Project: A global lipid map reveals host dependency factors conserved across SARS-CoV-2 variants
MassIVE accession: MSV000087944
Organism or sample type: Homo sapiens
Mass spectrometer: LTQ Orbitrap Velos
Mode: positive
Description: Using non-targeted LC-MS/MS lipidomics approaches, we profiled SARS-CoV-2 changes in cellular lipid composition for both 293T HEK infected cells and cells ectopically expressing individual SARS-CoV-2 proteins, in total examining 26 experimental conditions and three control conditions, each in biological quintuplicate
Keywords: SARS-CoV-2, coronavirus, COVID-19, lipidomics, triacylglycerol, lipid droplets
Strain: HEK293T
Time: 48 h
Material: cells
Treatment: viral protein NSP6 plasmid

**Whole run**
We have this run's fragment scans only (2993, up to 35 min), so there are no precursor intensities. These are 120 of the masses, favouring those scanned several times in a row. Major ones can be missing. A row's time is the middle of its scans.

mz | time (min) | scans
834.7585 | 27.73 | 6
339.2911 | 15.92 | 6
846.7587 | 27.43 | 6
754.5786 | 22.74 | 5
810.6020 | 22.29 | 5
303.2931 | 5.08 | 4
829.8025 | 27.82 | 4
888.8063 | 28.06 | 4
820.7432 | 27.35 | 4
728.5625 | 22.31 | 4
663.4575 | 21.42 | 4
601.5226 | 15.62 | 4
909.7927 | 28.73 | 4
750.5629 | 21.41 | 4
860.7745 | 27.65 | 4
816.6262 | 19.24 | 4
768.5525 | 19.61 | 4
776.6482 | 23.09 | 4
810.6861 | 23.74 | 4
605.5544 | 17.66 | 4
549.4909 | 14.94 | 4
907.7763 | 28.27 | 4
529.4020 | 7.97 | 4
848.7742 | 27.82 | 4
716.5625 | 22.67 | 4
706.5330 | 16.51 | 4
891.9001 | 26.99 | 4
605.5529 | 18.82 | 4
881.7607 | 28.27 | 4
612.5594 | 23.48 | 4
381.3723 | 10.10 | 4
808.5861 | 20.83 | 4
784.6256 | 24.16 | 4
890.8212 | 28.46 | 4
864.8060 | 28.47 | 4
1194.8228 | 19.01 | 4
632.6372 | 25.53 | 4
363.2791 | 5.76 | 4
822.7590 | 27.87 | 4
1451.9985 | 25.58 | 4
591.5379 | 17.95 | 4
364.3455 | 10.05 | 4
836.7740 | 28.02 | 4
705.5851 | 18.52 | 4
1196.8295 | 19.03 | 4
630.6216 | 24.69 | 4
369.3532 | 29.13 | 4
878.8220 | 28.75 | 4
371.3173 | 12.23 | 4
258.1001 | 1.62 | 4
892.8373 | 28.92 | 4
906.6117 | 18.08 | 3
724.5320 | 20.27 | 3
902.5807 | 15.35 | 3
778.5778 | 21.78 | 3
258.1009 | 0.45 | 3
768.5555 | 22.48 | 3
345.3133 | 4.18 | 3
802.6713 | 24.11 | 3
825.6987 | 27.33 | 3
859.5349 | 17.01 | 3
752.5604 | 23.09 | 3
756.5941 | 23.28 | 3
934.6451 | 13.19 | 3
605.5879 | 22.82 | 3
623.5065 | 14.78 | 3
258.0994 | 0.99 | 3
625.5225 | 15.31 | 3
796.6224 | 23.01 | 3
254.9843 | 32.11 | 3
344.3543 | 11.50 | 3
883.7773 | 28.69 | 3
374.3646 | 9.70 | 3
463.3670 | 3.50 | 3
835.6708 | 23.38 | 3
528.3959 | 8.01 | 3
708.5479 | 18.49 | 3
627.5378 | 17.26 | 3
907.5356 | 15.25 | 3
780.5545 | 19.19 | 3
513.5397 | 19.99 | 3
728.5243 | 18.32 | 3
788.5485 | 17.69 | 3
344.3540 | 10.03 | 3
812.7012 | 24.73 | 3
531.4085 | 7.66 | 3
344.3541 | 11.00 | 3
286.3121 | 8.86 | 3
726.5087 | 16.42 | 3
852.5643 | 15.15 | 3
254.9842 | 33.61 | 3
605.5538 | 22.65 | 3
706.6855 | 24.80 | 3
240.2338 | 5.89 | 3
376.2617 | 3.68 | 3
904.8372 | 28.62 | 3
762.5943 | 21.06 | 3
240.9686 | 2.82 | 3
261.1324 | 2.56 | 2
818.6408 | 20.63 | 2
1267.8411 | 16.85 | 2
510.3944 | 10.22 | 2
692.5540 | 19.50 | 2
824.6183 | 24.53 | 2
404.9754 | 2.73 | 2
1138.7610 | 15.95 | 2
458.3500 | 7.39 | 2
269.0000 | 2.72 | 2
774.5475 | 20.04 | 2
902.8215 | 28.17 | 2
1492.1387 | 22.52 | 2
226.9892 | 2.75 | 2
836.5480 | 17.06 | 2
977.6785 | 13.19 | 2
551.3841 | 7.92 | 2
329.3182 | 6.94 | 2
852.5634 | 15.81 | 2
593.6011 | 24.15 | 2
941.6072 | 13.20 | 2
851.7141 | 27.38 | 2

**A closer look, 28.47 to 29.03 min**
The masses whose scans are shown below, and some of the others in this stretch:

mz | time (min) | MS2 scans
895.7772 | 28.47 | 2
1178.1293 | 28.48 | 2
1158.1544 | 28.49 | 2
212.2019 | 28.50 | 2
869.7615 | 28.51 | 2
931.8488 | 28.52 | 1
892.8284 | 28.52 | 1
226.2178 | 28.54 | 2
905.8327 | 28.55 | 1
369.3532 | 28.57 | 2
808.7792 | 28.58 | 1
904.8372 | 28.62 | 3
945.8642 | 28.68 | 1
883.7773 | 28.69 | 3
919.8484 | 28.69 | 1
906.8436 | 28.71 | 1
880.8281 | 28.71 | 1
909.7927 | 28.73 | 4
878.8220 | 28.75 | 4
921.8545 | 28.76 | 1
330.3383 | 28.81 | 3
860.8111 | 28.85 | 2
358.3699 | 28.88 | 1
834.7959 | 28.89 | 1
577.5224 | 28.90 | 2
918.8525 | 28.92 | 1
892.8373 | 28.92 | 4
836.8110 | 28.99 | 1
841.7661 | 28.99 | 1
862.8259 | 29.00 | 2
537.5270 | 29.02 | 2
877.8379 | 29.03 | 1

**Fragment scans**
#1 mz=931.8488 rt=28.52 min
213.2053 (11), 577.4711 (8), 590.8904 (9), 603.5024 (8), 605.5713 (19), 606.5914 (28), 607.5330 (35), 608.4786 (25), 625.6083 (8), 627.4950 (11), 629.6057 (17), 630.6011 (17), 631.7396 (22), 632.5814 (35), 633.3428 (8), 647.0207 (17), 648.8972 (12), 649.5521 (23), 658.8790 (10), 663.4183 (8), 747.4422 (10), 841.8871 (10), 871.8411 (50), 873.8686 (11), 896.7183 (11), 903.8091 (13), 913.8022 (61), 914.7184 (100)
Tentative composition C58H111N2O6+. Another ion of the same compound would help confirm this.

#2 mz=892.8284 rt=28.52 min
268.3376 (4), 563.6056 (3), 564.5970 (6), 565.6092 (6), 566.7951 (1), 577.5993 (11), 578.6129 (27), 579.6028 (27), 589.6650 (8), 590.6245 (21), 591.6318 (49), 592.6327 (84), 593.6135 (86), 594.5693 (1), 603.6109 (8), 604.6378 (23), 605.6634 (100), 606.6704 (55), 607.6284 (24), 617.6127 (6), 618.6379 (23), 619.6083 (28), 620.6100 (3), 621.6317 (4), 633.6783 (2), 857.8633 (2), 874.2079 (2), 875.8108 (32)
Composition C56H108NO6+; not identified further. The selected precursor is its M+2 isotope peak.

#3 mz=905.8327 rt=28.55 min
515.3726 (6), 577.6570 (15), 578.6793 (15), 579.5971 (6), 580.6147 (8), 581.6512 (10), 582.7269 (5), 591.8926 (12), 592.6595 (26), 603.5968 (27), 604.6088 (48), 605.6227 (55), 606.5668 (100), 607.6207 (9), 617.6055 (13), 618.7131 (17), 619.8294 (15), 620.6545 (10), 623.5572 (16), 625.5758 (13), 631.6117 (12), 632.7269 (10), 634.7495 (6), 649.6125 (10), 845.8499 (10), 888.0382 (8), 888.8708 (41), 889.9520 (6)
Tentative composition C56H109N2O6+. Another ion of the same compound would help confirm this.

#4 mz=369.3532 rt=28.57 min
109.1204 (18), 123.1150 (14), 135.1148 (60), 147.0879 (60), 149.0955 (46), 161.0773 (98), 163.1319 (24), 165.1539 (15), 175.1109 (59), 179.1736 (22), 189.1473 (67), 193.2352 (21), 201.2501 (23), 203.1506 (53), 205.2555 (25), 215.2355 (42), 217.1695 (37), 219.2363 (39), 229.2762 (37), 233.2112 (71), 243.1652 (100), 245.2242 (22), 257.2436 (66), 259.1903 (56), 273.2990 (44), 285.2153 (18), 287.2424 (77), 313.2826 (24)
Composition C27H45+; not identified further. A better scan would help confirm this. Some main peaks are unassigned, so the spectrum may be mixed.

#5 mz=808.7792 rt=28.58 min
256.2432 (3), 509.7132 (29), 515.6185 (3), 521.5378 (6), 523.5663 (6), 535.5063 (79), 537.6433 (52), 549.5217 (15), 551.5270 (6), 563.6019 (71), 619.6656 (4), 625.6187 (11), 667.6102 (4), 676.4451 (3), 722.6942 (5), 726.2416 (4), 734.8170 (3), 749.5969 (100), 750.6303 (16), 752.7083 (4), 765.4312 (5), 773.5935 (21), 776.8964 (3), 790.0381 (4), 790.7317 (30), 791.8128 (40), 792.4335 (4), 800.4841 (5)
Tentative composition C51H102NO5+.

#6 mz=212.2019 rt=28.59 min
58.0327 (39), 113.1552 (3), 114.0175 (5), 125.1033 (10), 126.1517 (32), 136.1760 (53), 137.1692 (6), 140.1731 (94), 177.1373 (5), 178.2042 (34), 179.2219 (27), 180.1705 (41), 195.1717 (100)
Tentative composition C13H26NO+. Some main peaks are unassigned, so the spectrum may be mixed.

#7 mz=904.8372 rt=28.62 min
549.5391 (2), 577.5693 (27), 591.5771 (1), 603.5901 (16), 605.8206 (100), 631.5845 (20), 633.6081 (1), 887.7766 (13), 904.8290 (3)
Tentative composition C57H110NO6+. Some main peaks are unassigned, so the spectrum may be mixed.

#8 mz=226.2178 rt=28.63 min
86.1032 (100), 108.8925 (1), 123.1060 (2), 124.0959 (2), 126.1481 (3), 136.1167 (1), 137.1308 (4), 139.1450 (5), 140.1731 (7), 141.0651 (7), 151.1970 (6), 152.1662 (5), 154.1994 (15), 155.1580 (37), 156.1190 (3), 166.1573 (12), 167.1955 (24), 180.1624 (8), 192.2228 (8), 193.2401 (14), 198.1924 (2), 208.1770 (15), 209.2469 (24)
Tentative composition C14H28NO+. A better scan would help confirm this. Some main peaks are unassigned, so the spectrum may be mixed.

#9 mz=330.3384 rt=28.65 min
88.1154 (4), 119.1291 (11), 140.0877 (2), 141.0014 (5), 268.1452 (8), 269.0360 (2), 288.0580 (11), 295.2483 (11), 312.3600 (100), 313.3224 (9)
Tentative composition C20H44NO2+. Some main peaks are unassigned, so the spectrum may be mixed.

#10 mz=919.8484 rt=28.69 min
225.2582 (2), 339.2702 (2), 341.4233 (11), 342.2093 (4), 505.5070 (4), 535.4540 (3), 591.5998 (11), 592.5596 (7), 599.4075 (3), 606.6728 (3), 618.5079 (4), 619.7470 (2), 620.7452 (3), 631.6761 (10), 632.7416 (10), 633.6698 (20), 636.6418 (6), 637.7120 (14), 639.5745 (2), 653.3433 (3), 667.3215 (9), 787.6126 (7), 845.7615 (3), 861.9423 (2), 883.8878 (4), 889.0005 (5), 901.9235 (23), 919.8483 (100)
Composition C57H111N2O6+; not identified further. Another ion of the same compound would help confirm this.

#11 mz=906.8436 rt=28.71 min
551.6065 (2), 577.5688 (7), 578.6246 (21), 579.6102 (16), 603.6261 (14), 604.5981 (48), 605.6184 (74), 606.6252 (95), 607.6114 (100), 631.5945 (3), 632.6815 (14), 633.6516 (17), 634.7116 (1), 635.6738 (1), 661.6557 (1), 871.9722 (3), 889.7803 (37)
Composition C57H110NO6+; not identified further. The selected precursor is its M+2 isotope peak.

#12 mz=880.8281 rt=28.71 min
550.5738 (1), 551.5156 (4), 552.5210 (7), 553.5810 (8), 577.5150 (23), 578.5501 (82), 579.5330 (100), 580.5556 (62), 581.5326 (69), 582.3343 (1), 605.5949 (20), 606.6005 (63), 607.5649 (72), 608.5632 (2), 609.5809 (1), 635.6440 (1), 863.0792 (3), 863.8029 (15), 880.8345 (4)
Composition C55H108NO6+; not identified further. The selected precursor is its M+2 isotope peak.

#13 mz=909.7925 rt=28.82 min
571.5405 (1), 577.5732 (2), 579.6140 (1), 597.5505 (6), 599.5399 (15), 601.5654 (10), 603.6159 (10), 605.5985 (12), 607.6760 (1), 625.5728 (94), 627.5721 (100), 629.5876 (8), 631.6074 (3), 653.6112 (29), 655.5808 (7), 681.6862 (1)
Likely formula C57H106O6 ([M+Na]+, ion C57H106NaO6+). Likely class: Glycerolipids. A better scan would help confirm this.
Peak formulas, by exact mass:
- 597.5505 = C37H73O5+
- 599.5399 = C38H72NaO3+
- 627.5721 = C40H76NaO3+
- 629.5876 = C40H78NaO3+
- 653.6112 = C41H81O5+

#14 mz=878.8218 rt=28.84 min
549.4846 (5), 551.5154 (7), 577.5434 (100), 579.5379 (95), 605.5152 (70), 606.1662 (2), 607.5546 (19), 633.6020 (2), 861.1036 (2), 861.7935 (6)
Composition C55H108NO6+; not identified further.

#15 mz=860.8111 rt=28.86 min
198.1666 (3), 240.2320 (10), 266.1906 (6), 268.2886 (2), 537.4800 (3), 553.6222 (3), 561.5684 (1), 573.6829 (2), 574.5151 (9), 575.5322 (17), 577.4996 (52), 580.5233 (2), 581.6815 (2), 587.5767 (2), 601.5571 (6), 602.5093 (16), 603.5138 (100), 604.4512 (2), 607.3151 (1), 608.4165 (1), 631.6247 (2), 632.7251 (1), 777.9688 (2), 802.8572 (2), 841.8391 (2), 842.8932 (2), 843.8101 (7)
Tentative composition C55H106NO5+. Some main peaks are unassigned, so the spectrum may be mixed.

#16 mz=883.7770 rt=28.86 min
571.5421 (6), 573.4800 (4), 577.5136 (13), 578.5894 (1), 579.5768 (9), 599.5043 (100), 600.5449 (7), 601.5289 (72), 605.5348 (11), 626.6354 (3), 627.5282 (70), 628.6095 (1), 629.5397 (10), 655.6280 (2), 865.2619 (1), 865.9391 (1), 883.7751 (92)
Composition C55H104NaO6+; not identified further. Another ion of the same compound would help confirm this.

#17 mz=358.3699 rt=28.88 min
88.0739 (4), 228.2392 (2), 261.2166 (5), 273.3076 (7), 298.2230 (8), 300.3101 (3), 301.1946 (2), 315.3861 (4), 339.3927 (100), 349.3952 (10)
Composition C22H48NO2+; not identified further. A better scan would help confirm this. Some main peaks are unassigned, so the spectrum may be mixed.

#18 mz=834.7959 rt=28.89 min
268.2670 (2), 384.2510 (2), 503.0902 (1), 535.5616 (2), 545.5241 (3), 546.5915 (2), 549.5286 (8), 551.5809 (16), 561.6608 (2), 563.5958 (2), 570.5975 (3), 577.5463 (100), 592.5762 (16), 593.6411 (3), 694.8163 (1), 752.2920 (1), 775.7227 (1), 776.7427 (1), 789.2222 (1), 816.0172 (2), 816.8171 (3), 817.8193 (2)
Tentative composition C53H104NO5+. A better scan would help confirm this.
Peak formulas, by exact mass:
- 549.5286 = C36H69O3+
- 551.5809 = C37H75O2+

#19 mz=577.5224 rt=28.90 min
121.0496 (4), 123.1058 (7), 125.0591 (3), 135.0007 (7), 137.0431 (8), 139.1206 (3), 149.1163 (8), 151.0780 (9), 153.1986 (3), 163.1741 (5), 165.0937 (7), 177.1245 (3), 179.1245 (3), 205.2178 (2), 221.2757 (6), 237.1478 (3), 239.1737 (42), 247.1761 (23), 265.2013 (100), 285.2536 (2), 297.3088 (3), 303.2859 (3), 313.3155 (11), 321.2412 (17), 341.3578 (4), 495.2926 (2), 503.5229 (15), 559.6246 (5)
Tentative composition C37H69O4+. A better scan would help confirm this. Some main peaks are unassigned, so the spectrum may be mixed.

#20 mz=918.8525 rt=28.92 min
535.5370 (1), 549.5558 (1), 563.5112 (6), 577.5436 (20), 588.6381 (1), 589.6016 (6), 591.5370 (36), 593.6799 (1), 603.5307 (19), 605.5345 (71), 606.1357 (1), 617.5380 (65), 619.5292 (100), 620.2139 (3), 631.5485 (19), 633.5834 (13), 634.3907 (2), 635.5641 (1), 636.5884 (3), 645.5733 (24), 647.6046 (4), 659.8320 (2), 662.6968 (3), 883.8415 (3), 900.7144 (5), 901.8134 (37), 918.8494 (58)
Composition C58H112NO6+; not identified further.

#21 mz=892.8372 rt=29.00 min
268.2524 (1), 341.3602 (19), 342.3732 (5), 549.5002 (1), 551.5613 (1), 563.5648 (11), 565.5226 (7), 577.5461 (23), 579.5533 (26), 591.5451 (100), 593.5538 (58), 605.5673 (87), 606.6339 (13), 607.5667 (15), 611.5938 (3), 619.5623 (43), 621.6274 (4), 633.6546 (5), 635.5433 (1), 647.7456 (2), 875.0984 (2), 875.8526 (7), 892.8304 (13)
Composition C56H110NO6+; not identified further.

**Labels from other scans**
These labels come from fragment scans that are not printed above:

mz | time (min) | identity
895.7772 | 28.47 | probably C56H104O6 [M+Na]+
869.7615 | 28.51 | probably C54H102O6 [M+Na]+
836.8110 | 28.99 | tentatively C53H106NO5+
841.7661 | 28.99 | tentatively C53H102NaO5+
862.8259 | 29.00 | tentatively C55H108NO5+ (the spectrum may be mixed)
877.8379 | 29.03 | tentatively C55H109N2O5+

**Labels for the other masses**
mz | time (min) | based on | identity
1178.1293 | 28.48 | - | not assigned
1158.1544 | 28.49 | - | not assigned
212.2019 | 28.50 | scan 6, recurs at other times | tentatively C13H26NO+ (the spectrum may be mixed) (perhaps background, or a peak's tail)
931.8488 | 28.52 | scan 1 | tentatively C58H111N2O6+
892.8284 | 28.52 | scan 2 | perhaps an isotope peak of C56H108NO6+
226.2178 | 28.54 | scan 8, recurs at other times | tentatively C14H28NO+ (the spectrum may be mixed) (perhaps background, or a peak's tail)
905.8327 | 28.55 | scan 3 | tentatively C56H109N2O6+
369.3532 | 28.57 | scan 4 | probably C27H45+ (the spectrum may be mixed)
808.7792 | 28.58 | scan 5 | tentatively C51H102NO5+
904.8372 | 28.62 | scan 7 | tentatively C57H110NO6+ (the spectrum may be mixed)
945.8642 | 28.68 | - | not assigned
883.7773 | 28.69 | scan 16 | probably C55H104NaO6+
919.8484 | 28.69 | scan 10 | probably C57H111N2O6+
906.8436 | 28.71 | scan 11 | perhaps an isotope peak of C57H110NO6+
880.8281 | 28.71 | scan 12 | perhaps an isotope peak of C55H108NO6+
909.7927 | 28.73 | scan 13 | probably C57H106O6 [M+Na]+
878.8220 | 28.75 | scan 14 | probably C55H108NO6+
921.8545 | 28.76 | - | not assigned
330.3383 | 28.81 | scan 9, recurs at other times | tentatively C20H44NO2+ (the spectrum may be mixed) (perhaps background, or a peak's tail)
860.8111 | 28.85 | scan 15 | tentatively C55H106NO5+ (the spectrum may be mixed)
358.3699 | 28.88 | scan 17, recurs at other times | probably C22H48NO2+ (the spectrum may be mixed) (perhaps background, or a peak's tail)
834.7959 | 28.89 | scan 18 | tentatively C53H104NO5+
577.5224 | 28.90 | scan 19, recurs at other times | tentatively C37H69O4+ (the spectrum may be mixed) (perhaps background, or a peak's tail)
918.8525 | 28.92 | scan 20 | probably C58H112NO6+
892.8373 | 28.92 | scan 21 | probably C56H110NO6+
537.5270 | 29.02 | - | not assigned